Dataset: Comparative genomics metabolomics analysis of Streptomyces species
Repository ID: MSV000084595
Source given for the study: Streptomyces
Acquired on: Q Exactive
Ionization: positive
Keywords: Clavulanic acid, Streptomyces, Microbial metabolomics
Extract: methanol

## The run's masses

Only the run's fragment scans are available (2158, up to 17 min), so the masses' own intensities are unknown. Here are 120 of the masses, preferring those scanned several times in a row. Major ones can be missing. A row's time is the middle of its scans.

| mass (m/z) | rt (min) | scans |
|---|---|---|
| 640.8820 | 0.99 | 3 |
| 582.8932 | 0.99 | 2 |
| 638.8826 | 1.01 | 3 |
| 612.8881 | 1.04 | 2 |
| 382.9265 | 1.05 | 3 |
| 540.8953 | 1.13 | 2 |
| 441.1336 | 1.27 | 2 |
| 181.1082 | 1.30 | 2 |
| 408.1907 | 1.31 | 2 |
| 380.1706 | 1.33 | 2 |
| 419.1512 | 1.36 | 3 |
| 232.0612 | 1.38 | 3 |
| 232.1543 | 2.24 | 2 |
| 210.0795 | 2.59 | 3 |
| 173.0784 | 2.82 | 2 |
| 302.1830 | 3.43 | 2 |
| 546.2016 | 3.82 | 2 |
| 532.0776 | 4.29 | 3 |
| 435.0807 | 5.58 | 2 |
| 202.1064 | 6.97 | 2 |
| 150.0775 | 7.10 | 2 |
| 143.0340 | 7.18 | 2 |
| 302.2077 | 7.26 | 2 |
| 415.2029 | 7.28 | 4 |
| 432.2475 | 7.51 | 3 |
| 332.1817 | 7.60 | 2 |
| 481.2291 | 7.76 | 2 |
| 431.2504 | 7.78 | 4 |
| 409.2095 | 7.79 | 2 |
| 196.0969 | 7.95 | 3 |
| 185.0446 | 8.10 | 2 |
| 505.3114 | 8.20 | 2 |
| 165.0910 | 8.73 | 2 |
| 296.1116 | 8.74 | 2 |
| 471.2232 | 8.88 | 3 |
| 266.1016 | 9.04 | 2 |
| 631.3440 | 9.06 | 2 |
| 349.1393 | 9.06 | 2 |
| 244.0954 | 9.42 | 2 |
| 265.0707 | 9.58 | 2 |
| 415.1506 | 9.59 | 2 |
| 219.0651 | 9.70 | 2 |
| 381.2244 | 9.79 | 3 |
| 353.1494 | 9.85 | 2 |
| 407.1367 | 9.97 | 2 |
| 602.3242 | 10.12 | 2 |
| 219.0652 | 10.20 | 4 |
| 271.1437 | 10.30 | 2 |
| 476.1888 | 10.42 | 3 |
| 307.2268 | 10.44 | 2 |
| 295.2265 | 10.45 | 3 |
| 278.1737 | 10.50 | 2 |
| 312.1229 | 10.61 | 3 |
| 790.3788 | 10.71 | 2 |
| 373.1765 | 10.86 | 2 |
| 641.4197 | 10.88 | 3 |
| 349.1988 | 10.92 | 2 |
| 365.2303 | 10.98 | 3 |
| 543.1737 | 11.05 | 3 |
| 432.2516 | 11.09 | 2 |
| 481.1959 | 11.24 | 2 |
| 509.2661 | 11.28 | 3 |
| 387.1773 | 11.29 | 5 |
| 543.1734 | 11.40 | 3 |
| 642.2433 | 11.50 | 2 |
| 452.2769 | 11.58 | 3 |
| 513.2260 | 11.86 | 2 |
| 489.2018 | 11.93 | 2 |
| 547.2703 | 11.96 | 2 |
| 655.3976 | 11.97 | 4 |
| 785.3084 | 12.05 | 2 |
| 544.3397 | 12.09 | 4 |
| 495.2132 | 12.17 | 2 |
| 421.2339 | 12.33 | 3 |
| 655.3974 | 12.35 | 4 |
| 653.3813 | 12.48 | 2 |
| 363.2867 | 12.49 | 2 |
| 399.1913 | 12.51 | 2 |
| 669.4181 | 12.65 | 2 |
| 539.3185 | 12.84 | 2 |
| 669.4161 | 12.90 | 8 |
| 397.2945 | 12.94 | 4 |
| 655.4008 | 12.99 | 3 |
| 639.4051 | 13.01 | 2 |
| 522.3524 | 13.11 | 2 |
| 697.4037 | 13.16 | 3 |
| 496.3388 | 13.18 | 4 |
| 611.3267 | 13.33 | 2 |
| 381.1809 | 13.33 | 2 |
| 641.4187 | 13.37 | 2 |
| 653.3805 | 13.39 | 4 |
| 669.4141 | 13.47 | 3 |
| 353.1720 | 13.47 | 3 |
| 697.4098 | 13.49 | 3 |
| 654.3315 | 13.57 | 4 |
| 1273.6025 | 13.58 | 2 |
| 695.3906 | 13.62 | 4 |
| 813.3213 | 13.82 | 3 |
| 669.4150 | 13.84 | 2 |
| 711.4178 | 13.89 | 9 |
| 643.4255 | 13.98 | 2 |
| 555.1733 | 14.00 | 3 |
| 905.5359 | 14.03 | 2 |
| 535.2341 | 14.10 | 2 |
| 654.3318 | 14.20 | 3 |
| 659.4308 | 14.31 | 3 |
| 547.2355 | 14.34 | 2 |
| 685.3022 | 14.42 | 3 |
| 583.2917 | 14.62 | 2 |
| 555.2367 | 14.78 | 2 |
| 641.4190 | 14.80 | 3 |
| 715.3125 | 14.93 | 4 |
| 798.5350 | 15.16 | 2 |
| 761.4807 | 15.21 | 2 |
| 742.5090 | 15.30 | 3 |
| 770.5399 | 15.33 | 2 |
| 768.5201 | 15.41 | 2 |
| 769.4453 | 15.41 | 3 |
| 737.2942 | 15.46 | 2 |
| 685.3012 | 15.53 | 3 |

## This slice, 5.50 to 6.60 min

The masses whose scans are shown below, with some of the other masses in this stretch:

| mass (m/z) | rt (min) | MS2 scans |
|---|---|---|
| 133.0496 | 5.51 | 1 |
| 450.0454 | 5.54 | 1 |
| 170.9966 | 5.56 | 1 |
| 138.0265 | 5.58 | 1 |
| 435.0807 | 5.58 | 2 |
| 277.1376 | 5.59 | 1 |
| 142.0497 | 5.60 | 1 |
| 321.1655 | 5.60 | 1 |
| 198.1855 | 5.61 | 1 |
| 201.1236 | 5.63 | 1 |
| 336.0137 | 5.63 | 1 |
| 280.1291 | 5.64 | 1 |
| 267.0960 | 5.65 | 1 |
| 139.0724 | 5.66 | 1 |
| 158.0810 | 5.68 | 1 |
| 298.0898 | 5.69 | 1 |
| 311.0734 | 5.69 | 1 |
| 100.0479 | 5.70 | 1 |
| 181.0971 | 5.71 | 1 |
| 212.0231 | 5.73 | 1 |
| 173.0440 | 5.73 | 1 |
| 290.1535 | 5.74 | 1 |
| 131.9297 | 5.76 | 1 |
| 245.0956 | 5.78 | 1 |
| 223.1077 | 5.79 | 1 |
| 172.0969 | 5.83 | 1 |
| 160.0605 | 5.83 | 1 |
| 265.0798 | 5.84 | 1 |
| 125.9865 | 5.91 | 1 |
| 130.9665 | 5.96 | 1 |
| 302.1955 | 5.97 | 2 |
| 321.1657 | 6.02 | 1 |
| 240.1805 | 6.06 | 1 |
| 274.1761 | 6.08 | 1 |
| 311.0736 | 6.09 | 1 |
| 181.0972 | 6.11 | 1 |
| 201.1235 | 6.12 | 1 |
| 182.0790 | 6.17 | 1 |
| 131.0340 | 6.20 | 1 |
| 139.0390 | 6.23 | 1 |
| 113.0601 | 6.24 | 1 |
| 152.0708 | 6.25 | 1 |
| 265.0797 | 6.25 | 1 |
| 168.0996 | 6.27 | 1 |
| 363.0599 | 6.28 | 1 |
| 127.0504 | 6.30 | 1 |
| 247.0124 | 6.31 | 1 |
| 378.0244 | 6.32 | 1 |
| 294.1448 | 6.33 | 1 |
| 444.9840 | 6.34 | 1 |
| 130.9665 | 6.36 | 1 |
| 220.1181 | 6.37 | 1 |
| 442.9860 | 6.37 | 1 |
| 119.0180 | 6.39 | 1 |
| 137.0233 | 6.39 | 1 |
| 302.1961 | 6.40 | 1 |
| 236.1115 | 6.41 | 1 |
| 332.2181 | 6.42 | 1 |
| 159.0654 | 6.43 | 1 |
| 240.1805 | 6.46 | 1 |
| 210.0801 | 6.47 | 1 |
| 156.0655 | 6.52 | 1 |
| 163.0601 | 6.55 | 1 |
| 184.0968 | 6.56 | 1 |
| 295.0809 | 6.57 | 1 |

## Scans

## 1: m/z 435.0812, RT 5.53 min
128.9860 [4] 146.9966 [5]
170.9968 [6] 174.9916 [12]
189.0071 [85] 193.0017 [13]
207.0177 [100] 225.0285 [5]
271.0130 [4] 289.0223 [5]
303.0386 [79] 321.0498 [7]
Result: Likely metal adduct ion.

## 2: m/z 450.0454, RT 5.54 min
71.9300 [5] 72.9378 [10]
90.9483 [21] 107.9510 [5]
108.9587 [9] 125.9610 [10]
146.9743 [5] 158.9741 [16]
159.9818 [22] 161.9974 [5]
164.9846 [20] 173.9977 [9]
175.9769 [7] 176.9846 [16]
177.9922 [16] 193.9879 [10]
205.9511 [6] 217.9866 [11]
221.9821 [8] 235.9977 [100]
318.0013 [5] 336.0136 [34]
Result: Likely inorganic or metal-containing ion.

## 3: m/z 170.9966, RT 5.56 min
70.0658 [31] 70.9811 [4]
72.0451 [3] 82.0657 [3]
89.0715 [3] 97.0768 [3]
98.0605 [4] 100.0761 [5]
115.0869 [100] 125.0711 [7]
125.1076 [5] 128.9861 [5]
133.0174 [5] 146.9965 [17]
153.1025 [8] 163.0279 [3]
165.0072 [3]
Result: Not annotated.

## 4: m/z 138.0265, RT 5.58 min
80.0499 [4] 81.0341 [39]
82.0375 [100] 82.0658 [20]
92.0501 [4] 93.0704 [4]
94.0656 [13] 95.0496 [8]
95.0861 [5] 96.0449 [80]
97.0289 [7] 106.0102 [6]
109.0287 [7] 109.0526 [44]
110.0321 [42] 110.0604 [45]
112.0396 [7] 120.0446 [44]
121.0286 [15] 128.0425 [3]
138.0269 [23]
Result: Best ion formula, uncertain: C7H5O3+. What was isolated is the M+1 isotope of that ion.

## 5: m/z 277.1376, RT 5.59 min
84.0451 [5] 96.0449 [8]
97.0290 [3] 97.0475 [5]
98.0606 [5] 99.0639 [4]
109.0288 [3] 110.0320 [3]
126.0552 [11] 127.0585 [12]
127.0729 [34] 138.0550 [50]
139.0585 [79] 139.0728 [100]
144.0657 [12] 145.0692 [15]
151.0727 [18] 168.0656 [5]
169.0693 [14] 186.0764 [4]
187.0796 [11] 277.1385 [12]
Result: The ion at 139.0728 would be the monomer if this is a proton-bound dimer. Small ions: 144.0657 C6H10NO3+, 98.0606 C5H8NO+, 96.0449 C5H6NO+.

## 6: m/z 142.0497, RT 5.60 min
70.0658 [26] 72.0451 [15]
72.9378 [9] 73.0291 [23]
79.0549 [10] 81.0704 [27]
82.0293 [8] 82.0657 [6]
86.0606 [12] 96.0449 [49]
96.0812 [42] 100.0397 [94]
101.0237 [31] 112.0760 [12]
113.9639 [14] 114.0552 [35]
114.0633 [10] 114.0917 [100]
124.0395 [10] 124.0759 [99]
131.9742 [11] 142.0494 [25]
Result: The ion is C6H8NO3+.

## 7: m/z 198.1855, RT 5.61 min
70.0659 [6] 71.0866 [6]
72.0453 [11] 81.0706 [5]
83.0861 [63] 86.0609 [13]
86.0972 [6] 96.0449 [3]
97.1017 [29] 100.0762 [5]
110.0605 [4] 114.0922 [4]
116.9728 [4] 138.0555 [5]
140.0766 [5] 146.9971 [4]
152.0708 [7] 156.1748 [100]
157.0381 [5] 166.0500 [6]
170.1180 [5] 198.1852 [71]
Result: C12H24NO+; most likely C12H23NO as [M+H]+. No structure assigned.
Annotated peaks:
- m/z 70.0659 C4H8N+ loss of C8H16O
- m/z 71.0866 C5H11+ loss of C7H13NO
- m/z 72.0453 C3H6NO+ loss of C9H18
- m/z 81.0706 C6H9+ loss of C6H15NO
- m/z 83.0861 C6H11+ loss of C6H13NO
- m/z 86.0609 C4H8NO+ loss of C8H16
- m/z 86.0972 C5H12N+ loss of C7H12O
- m/z 97.1017 C7H13+ loss of C5H11NO
- m/z 100.0762 C5H10NO+ loss of C7H14
- m/z 114.0922 C6H12NO+ loss of C6H12
- m/z 156.1748 C10H22N+ loss of C2H2O
- m/z 198.1852 C12H24NO+ (precursor)

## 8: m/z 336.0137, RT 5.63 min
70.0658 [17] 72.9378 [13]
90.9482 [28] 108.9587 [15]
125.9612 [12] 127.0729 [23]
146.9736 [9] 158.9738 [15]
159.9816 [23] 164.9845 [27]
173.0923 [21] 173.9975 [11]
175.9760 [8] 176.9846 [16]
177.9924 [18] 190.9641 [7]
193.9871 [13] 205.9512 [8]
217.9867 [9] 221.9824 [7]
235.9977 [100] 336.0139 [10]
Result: Likely inorganic or metal-containing ion.

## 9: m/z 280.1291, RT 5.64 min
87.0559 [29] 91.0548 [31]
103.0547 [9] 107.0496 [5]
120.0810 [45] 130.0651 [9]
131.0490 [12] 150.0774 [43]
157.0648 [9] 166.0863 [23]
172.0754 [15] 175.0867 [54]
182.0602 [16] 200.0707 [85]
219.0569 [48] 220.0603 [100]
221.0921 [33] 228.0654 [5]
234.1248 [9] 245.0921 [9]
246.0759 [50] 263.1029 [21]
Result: Likely asparaginyl-phenylalanine, NC(=O)CC(N)C(=O)NC(Cc1ccccc1)C(=O)O or a close isomer (C13H17N3O4, [M+H]+).
Annotated peaks:
- m/z 87.0559 C3H7N2O+ loss of C10H11NO3
- m/z 91.0548 C7H7+ loss of C6H11N3O4
- m/z 103.0547 C8H7+ loss of C5H11N3O4
- m/z 107.0496 C7H7O+ loss of C6H11N3O3
- m/z 120.0810 C8H10N+ loss of C5H8N2O4
- m/z 130.0651 C9H8N+ loss of C4H10N2O4
- m/z 131.0490 C9H7O+ loss of C4H11N3O3
- m/z 150.0774 C5H12NO4+ loss of C8H6N2
- m/z 157.0648 C11H9O+ loss of C2H9N3O3
- m/z 166.0863 C9H12NO2+ loss of C4H6N2O2
- m/z 172.0754 C11H10NO+ loss of C2H8N2O3
- m/z 175.0867 C10H11N2O+ loss of C3H7NO3
- m/z 182.0602 C12H8NO+
- m/z 200.0707 C12H10NO2+
- m/z 220.0603 C11H10NO4+ loss of C2H8N2
- m/z 221.0921 C11H13N2O3+ loss of C2H5NO
- m/z 234.1248 C12H16N3O2+ loss of CH2O2
- m/z 245.0921 C13H13N2O3+ loss of H2O + NH3
- m/z 263.1029 C13H15N2O4+ loss of NH3

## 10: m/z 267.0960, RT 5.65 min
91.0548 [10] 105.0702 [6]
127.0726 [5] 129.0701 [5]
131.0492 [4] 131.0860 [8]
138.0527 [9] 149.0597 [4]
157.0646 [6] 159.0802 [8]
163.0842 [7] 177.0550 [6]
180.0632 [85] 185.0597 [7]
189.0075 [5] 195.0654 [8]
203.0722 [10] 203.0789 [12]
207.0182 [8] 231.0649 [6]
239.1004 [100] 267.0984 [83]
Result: Best ion formula, uncertain: C12H15N2O5+.

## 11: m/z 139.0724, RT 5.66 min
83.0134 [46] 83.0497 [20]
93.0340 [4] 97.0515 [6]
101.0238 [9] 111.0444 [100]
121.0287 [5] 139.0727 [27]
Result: Best ion formula, uncertain: C4H7N6+. Possibly formed in the source. Some main peaks are unassigned, so the spectrum may be mixed.

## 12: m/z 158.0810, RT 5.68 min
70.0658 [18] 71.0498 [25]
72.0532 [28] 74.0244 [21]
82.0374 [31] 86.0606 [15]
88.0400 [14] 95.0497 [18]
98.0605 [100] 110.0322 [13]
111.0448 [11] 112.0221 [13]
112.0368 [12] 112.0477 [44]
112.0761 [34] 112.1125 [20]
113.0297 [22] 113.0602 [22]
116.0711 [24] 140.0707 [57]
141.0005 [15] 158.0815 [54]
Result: C7H12NO3+; most likely C7H11NO3 as [M+H]+. No structure assigned.
Annotated peaks:
- m/z 70.0658 C4H8N+ loss of C3H4O3
- m/z 71.0498 C4H7O+ loss of C3H5NO2
- m/z 74.0244 C2H4NO2+ loss of C5H8O
- m/z 86.0606 C4H8NO+ loss of C3H4O2
- m/z 88.0400 C3H6NO2+ loss of C4H6O
- m/z 95.0497 C6H7O+ loss of CH5NO2
- m/z 98.0605 C5H8NO+ loss of C2H4O2
- m/z 111.0448 C6H7O2+ loss of CH5NO
- m/z 112.0761 C6H10NO+ loss of CH2O2
- m/z 113.0602 C6H9O2+ loss of CH3NO
- m/z 116.0711 C5H10NO2+ loss of C2H2O
- m/z 140.0707 C7H10NO2+ loss of H2O
- m/z 158.0815 C7H12NO3+ (precursor)

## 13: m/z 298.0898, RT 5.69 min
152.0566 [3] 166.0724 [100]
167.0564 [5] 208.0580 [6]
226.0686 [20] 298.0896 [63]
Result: The ion is C11H17NNaO7+. This ion alone may not settle the call.
Annotated peaks:
- m/z 166.0724 C5H12NO5+ loss of C6H5NaO2
- m/z 167.0564 C5H11O6+ loss of C6H6NNaO
- m/z 208.0580 C8H11NNaO4+ loss of C3H6O3
- m/z 226.0686 C8H13NNaO5+ loss of C3H4O2
- m/z 298.0896 C11H17NNaO7+ (precursor)

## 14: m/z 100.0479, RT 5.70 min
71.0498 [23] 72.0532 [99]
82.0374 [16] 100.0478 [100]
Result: Mass differences fit H2O to 82.0374, CO to 72.0532.

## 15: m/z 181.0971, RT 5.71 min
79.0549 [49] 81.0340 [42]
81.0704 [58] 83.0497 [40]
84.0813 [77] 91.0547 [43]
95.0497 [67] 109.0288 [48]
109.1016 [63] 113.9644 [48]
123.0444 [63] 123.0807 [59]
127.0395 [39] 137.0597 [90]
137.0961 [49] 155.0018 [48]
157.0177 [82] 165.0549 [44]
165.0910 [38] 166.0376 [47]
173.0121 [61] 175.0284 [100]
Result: Best ion formula, uncertain: C9H13N2O2+.

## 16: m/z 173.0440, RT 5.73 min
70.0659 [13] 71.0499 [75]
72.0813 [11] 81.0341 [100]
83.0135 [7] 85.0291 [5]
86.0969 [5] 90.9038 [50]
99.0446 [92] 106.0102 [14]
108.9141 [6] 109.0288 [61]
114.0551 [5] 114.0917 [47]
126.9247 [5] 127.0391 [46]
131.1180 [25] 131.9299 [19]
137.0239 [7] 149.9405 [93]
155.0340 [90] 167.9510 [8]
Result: Mass differences fit H2O to 155.0340, CH2O2 to 127.0391, CH2O2 + H2O to 109.0288, C2H2O3 to 99.0446. Small ions: 127.0391 C6H7O3+, 109.0288 C6H5O2+, 99.0446 C5H7O2+, 85.0291 C4H5O2+, 83.0135 C4H3O2+, 81.0341 C5H5O+.

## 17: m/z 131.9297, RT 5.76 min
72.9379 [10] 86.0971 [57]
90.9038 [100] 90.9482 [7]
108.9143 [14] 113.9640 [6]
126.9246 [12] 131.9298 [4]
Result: Likely inorganic or metal-containing ion.

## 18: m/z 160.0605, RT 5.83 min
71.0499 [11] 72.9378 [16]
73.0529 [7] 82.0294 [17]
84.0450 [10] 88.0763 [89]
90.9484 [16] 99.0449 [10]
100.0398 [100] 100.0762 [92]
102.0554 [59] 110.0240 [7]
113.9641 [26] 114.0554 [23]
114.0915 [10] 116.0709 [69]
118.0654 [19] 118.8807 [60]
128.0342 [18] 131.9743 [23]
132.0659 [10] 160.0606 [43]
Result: C6H10NO4+; most likely C6H9NO4 as [M+H]+. No structure assigned.
Annotated peaks:
- m/z 71.0499 C4H7O+ loss of C2H3NO3
- m/z 82.0294 C4H4NO+ loss of C2H6O3
- m/z 84.0450 C4H6NO+ loss of C2H4O3
- m/z 88.0763 C4H10NO+ loss of C2O3
- m/z 99.0449 C5H7O2+ loss of CH3NO2
- m/z 100.0398 C4H6NO2+ loss of C2H4O2
- m/z 102.0554 C4H8NO2+ loss of C2H2O2
- m/z 110.0240 C5H4NO2+
- m/z 114.0554 C5H8NO2+ loss of CH2O2
- m/z 116.0709 C5H10NO2+ loss of CO2
- m/z 128.0342 C5H6NO3+ loss of CH4O
- m/z 132.0659 C5H10NO3+ loss of CO
- m/z 160.0606 C6H10NO4+ (precursor)

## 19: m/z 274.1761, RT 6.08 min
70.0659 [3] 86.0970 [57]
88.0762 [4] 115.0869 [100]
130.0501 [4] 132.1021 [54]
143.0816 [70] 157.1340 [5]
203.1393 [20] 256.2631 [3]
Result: C12H24N3O4+; most likely C12H23N3O4 as [M+H]+. No structure assigned.
Annotated peaks:
- m/z 86.0970 C5H12N+ loss of C7H12N2O4
- m/z 115.0869 C5H11N2O+ loss of C7H13NO3
- m/z 132.1021 C6H14NO2+ loss of C6H10N2O2
- m/z 143.0816 C6H11N2O2+ loss of C6H13NO2
- m/z 157.1340 C8H17N2O+ loss of C4H7NO3
- m/z 203.1393 C9H19N2O3+ loss of C3H5NO
Chance of each structure for C12H23N3O4 [M+H]+:
- Ala-Ala-Leu, CC(C)CC(NC(=O)C(C)NC(=O)C(C)N)C(=O)O: 0.19
- Ala-Ala-Ile, CCC(C)C(NC(=O)C(C)NC(=O)C(C)N)C(=O)O: 0.14
- none of these: 0.67

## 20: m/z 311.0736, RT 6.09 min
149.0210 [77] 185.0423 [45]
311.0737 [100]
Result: C12H16NaO8+; most likely C12H16O8 as [M+Na]+. No structure assigned. Likely class: Organooxygen compounds.
Annotated peaks:
- m/z 149.0210 C6H6NaO3+ loss of C6H10O5
- m/z 185.0423 C6H10NaO5+ loss of C6H6O3
- m/z 311.0737 C12H16NaO8+ (precursor)
Chance of each structure for C12H16O8 [M+Na]+:
- Glucosylisomaltol, CC(=O)c1occc1OC1OC(CO)C(O)C(O)C1O: 0.10
- Cc1occc(=O)c1OC1OC(CO)C(O)C(O)C1O: 0.09
- none of these: 0.81

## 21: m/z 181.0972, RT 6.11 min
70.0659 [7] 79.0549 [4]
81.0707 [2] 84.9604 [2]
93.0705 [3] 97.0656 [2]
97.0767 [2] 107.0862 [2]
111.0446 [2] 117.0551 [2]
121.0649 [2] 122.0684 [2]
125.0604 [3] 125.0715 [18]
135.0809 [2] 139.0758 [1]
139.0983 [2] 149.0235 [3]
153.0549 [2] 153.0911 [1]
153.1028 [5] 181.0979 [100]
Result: The ion is C9H13N2O2+.
Annotated peaks:
- m/z 70.0659 C4H8N+ loss of C5H5NO2
- m/z 79.0549 C6H7+ loss of C3H6N2O2
- m/z 81.0707 C6H9+ loss of C3H4N2O2
- m/z 93.0705 C7H9+ loss of C2H4N2O2
- m/z 97.0656 C6H9O+ loss of C3H4N2O
- m/z 97.0767 C5H9N2+ loss of C4H4O2
- m/z 107.0862 C8H11+ loss of CH2N2O2
- m/z 111.0446 C6H7O2+ loss of C3H6N2
- m/z 121.0649 C8H9O+ loss of CH4N2O
- m/z 125.0604 C7H9O2+ loss of C2H4N2
- m/z 125.0715 C6H9N2O+ loss of C3H4O
- m/z 139.0758 C8H11O2+ loss of CH2N2
- m/z 153.1028 C8H13N2O+ loss of CO
- m/z 181.0979 C9H13N2O2+ (precursor)

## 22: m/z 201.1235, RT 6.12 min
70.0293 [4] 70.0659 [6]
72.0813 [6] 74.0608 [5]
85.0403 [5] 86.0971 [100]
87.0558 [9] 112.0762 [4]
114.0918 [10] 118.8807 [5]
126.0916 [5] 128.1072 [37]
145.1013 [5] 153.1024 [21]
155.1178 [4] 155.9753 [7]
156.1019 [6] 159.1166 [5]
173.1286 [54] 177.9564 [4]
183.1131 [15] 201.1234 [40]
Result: The ion is C9H17N2O3+.
Annotated peaks:
- m/z 70.0293 C3H4NO+ loss of C6H13NO2
- m/z 70.0659 C4H8N+ loss of C5H9NO3
- m/z 72.0813 C4H10N+ loss of C5H7NO3
- m/z 74.0608 C3H8NO+ loss of C6H9NO2
- m/z 85.0403 C3H5N2O+ loss of C6H12O2
- m/z 86.0971 C5H12N+ loss of C4H5NO3
- m/z 87.0558 C3H7N2O+ loss of C6H10O2
- m/z 114.0918 C6H12NO+ loss of C3H5NO2
- m/z 126.0916 C7H12NO+ loss of C2H5NO2
- m/z 128.1072 C7H14NO+ loss of C2H3NO2
- m/z 153.1024 C8H13N2O+ loss of CH4O2
- m/z 155.1178 C8H15N2O+ loss of CH2O2
- m/z 156.1019 C8H14NO2+ loss of CH3NO
- m/z 173.1286 C8H17N2O2+ loss of CO
- m/z 183.1131 C9H15N2O2+ loss of H2O
- m/z 201.1234 C9H17N2O3+ (precursor)

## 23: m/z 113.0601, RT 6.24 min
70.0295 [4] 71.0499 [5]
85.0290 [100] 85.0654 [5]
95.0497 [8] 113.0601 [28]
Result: The ion is C6H9O2+.
Annotated peaks:
- m/z 71.0499 C4H7O+ loss of C2H2O
- m/z 85.0290 C4H5O2+ loss of C2H4
- m/z 85.0654 C5H9O+ loss of CO
- m/z 95.0497 C6H7O+ loss of H2O
- m/z 113.0601 C6H9O2+ (precursor)

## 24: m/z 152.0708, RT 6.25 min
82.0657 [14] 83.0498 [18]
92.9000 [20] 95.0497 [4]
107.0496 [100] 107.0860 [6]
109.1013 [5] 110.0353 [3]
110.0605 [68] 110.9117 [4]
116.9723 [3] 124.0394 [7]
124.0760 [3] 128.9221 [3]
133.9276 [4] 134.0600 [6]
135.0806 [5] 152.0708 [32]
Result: The ion is C8H10NO2+.
Annotated peaks:
- m/z 82.0657 C5H8N+ loss of C3H2O2
- m/z 83.0498 C5H7O+ loss of C3H3NO
- m/z 107.0496 C7H7O+ loss of CH3NO
- m/z 110.0605 C6H8NO+ loss of C2H2O
- m/z 124.0394 C6H6NO2+ loss of C2H4
- m/z 134.0600 C8H8NO+ loss of H2O
- m/z 152.0708 C8H10NO2+ (precursor)

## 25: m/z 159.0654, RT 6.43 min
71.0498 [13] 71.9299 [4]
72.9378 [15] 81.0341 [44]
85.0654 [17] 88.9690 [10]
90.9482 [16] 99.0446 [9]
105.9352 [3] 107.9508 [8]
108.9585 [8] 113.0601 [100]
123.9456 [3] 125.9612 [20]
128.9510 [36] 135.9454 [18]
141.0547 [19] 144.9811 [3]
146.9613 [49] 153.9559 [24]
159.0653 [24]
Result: C7H11O4+; most likely C7H10O4 as [M+H]+. No structure assigned.
Annotated peaks:
- m/z 71.0498 C4H7O+ loss of C3H4O3
- m/z 81.0341 C5H5O+ loss of C2H6O3
- m/z 85.0654 C5H9O+ loss of C2H2O3
- m/z 99.0446 C5H7O2+ loss of C2H4O2
- m/z 113.0601 C6H9O2+ loss of CH2O2
- m/z 141.0547 C7H9O3+ loss of H2O
- m/z 159.0653 C7H11O4+ (precursor)
Chance of each structure for C7H10O4 [M+H]+:
- 3-hydroxy-4-methoxy-2-methyl-2,3-dihydropyran-6-one, COC1=CC(=O)OC(C)C1O: 0.22
- COC1=CC(=O)C(O)CC1O (in silico): 0.05
- none of these: 0.73

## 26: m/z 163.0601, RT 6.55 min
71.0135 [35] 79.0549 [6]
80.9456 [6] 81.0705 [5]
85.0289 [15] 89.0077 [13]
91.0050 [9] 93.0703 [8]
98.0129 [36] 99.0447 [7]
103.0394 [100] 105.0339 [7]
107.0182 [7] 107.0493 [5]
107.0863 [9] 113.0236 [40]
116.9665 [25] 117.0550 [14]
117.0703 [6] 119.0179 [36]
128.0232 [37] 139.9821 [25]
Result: The ion is C6H11O5+.
Annotated peaks:
- m/z 71.0135 C3H3O2+ loss of C3H8O3
- m/z 85.0289 C4H5O2+ loss of C2H6O3
- m/z 99.0447 C5H7O2+ loss of CH2O2 + H2O
- m/z 103.0394 C4H7O3+ loss of C2H4O2
- m/z 113.0236 C5H5O3+
- m/z 117.0550 C5H9O3+ loss of CH2O2

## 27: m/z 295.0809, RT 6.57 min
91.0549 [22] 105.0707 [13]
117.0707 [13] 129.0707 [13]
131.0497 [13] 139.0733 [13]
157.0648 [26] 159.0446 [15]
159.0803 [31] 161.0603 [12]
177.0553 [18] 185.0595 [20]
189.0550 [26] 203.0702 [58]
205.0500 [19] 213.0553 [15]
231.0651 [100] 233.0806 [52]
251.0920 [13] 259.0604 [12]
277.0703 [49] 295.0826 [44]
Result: C14H15O7+; most likely C14H14O7 as [M+H]+. No structure assigned.
Annotated peaks:
- m/z 91.0549 C7H7+
- m/z 105.0707 C8H9+ loss of C6H6O7
- m/z 117.0707 C9H9+ loss of C5H6O7
- m/z 129.0707 C10H9+ loss of C4H6O7
- m/z 131.0497 C9H7O+ loss of C5H8O6
- m/z 157.0648 C11H9O+ loss of C3H6O6
- m/z 159.0446 C10H7O2+ loss of C4H8O5
- m/z 159.0803 C11H11O+ loss of C3H4O6
- m/z 161.0603 C10H9O2+ loss of C4H6O5
- m/z 177.0553 C10H9O3+ loss of C4H6O4
- m/z 185.0595 C12H9O2+ loss of C2H6O5
- m/z 189.0550 C11H9O3+ loss of C3H6O4
- m/z 203.0702 C12H11O3+ loss of C2H4O4
- m/z 205.0500 C11H9O4+ loss of C3H6O3
- m/z 213.0553 C13H9O3+
- m/z 231.0651 C13H11O4+ loss of CH2O2 + H2O
- m/z 233.0806 C13H13O4+ loss of CH2O3
- m/z 251.0920 C13H15O5+ loss of CO2
- m/z 259.0604 C14H11O5+ loss of 2 H2O
- m/z 295.0826 C14H15O7+ (precursor)

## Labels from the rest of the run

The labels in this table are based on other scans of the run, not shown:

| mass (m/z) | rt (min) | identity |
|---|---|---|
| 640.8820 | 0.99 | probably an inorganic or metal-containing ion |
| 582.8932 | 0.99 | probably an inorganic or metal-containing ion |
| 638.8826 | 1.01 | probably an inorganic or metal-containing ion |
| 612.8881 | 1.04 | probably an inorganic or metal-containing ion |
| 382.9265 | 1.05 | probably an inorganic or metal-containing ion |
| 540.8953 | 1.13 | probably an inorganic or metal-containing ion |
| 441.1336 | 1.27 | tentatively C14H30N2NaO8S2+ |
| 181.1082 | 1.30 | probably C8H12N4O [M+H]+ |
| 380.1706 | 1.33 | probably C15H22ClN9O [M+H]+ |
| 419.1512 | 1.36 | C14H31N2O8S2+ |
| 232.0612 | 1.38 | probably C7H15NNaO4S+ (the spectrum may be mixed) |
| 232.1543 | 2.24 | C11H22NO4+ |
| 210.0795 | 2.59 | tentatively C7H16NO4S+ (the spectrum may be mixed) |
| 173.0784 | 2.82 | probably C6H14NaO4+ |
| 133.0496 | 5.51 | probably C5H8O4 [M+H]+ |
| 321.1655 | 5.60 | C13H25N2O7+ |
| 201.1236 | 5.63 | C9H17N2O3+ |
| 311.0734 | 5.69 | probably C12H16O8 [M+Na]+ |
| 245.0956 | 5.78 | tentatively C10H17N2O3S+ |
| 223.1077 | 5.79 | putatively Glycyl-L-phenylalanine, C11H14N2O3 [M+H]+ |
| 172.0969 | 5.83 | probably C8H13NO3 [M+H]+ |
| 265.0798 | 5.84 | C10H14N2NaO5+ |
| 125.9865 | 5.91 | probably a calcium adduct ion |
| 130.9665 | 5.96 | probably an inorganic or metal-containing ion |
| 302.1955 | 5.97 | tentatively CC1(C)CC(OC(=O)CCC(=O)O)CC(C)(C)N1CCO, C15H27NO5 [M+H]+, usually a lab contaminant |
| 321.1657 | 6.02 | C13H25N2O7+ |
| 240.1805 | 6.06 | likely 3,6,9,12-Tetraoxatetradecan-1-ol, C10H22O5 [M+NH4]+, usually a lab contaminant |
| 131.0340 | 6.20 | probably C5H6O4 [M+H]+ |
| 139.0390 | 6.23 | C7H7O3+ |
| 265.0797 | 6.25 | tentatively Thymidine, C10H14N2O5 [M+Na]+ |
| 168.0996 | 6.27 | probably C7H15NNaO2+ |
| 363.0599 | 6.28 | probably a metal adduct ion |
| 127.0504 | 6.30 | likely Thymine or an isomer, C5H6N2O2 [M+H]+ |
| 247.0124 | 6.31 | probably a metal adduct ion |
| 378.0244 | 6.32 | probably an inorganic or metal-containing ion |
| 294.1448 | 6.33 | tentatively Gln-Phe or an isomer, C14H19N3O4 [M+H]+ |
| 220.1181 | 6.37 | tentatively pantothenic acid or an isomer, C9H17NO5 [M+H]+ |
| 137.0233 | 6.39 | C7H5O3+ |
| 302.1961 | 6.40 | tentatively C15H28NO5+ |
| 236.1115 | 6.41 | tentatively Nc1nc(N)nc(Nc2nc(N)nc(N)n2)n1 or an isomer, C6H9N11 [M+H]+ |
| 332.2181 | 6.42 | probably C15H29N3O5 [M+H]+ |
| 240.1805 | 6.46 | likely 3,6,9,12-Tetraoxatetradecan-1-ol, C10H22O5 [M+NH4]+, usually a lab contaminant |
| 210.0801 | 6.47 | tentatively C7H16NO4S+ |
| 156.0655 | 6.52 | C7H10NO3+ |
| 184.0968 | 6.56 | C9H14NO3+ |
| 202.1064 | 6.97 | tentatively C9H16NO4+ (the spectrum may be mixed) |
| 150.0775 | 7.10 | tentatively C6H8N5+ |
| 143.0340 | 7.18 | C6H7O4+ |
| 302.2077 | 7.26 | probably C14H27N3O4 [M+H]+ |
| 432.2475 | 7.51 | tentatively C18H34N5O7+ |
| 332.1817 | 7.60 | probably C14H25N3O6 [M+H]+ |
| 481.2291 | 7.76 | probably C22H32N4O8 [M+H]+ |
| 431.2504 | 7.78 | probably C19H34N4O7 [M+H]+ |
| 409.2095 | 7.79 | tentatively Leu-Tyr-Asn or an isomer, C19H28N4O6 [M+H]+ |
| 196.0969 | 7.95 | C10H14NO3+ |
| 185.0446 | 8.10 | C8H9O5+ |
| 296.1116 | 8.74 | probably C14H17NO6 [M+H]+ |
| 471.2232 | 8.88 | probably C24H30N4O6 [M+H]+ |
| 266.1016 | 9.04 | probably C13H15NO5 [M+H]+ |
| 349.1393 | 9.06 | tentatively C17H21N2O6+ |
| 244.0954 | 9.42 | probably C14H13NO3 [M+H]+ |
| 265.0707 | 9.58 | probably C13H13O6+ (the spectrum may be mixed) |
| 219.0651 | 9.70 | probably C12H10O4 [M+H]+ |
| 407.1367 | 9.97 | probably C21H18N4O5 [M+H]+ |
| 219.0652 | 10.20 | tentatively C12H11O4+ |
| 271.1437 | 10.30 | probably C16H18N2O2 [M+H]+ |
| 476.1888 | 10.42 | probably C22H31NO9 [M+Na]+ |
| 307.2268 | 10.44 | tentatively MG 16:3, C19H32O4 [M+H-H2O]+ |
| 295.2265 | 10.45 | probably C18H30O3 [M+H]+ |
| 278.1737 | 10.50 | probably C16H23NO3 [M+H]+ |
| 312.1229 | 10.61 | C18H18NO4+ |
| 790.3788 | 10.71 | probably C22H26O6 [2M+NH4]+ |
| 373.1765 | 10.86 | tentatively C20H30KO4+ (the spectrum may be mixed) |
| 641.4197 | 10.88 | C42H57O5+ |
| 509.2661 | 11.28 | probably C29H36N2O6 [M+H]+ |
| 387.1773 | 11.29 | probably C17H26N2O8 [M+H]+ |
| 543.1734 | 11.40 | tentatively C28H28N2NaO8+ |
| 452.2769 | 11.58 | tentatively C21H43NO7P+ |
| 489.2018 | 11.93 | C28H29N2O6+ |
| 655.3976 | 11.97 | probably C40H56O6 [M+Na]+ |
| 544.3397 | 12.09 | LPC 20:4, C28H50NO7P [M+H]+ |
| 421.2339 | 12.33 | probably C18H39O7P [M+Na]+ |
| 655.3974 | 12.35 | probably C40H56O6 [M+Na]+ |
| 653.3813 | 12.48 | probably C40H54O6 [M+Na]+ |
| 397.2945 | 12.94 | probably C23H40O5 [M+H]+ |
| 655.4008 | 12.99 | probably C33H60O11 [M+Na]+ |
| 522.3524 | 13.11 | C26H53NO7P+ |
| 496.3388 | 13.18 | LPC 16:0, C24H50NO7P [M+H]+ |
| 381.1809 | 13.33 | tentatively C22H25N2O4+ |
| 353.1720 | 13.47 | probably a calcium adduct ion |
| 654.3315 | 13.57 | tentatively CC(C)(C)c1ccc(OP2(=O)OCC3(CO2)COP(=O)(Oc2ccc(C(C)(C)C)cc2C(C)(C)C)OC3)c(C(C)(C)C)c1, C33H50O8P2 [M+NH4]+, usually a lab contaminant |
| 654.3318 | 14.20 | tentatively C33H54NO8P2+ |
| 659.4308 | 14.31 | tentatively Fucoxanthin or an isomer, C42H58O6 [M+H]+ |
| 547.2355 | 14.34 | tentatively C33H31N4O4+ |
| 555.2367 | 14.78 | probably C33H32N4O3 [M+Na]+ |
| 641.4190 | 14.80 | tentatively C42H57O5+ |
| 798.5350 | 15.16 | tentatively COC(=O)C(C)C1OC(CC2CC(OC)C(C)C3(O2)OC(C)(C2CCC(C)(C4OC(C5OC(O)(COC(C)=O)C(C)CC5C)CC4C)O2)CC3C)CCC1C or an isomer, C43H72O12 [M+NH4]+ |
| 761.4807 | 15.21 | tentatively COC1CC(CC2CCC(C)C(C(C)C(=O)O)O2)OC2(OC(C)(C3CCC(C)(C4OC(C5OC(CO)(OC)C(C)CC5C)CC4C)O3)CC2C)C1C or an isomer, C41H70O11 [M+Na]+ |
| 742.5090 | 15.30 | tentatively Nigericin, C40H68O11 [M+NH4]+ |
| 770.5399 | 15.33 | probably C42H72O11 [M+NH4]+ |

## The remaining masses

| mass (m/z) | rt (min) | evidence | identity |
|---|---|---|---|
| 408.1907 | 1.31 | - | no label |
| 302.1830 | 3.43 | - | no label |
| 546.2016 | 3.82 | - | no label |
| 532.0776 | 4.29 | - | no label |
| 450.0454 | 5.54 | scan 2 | probably an inorganic or metal-containing ion |
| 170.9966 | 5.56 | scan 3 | no label |
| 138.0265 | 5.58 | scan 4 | perhaps an isotope peak of C7H5O3+ |
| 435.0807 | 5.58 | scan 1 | probably a metal adduct ion |
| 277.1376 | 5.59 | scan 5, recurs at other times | no label (perhaps background, or a peak's tail) |
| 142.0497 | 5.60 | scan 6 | probably C6H8NO3+ |
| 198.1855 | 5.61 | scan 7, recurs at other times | probably C12H23NO [M+H]+ (perhaps background, or a peak's tail) |
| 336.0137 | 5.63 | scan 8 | probably an inorganic or metal-containing ion |
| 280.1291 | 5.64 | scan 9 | likely asparaginyl-phenylalanine or an isomer, C13H17N3O4 [M+H]+ |
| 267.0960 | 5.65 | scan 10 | tentatively C12H15N2O5+ |
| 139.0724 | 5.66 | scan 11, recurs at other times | tentatively C4H7N6+ (the spectrum may be mixed) (perhaps background, or a peak's tail) |
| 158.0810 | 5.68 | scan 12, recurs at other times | probably C7H11NO3 [M+H]+ (perhaps background, or a peak's tail) |
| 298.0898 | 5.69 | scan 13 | probably C11H17NNaO7+ |
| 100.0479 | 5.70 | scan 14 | no label |
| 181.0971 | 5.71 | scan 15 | tentatively C9H13N2O2+ |
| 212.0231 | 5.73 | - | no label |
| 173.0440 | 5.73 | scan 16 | no label |
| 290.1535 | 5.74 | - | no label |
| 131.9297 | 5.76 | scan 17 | probably an inorganic or metal-containing ion |
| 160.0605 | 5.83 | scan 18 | probably C6H9NO4 [M+H]+ |
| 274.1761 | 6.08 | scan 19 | probably C12H23N3O4 [M+H]+ |
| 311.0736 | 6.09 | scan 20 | probably C12H16O8 [M+Na]+ |
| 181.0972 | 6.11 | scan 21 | C9H13N2O2+ |
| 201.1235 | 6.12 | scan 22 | C9H17N2O3+ |
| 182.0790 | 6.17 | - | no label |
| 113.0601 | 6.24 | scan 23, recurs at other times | C6H9O2+ (perhaps background, or a peak's tail) |
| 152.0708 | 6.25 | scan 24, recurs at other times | C8H10NO2+ (perhaps background, or a peak's tail) |
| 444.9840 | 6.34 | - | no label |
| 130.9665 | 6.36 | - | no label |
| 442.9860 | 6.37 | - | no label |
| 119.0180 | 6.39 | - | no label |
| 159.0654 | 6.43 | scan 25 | probably C7H10O4 [M+H]+ |
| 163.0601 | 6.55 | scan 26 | C6H11O5+ |
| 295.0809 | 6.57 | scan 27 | probably C14H14O7 [M+H]+ |
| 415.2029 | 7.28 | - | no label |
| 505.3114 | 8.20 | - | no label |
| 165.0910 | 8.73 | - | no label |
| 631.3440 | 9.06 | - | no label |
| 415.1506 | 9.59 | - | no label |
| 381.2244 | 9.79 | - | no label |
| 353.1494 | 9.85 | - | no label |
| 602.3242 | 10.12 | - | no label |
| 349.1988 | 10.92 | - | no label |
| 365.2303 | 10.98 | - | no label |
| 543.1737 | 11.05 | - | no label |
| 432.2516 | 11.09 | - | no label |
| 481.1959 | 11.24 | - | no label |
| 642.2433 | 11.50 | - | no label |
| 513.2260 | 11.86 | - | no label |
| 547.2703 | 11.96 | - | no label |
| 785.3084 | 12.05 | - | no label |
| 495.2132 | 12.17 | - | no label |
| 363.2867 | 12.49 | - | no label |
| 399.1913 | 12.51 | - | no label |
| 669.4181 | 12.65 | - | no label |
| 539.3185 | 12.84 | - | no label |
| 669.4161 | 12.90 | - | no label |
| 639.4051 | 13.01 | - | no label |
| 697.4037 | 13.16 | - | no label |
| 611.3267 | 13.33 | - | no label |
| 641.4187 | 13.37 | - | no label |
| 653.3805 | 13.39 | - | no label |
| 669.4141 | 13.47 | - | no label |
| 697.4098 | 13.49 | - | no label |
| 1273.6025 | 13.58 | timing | probably [2M+H]+ of the molecule that gives 654.3315 (C33H50O8P2), usually a lab contaminant |
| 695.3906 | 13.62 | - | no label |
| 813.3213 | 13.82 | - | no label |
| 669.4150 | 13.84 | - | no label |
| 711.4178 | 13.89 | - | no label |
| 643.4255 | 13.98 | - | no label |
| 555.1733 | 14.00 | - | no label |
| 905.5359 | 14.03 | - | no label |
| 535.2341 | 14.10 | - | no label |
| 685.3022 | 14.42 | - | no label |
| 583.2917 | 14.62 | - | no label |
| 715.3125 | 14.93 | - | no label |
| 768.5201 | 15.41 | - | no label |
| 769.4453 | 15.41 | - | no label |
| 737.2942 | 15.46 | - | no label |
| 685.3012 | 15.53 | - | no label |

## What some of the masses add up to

- At 13.57 min, 2 masses probably come from one molecule, tentatively CC(C)(C)c1ccc(OP2(=O)OCC3(CO2)COP(=O)(Oc2ccc(C(C)(C)C)cc2C(C)(C)C)OC3)c(C(C)(C)C)c1 (C33H50O8P2), usually a lab contaminant: 654.3315 [M+NH4]+ and 1273.6025 [2M+H]+.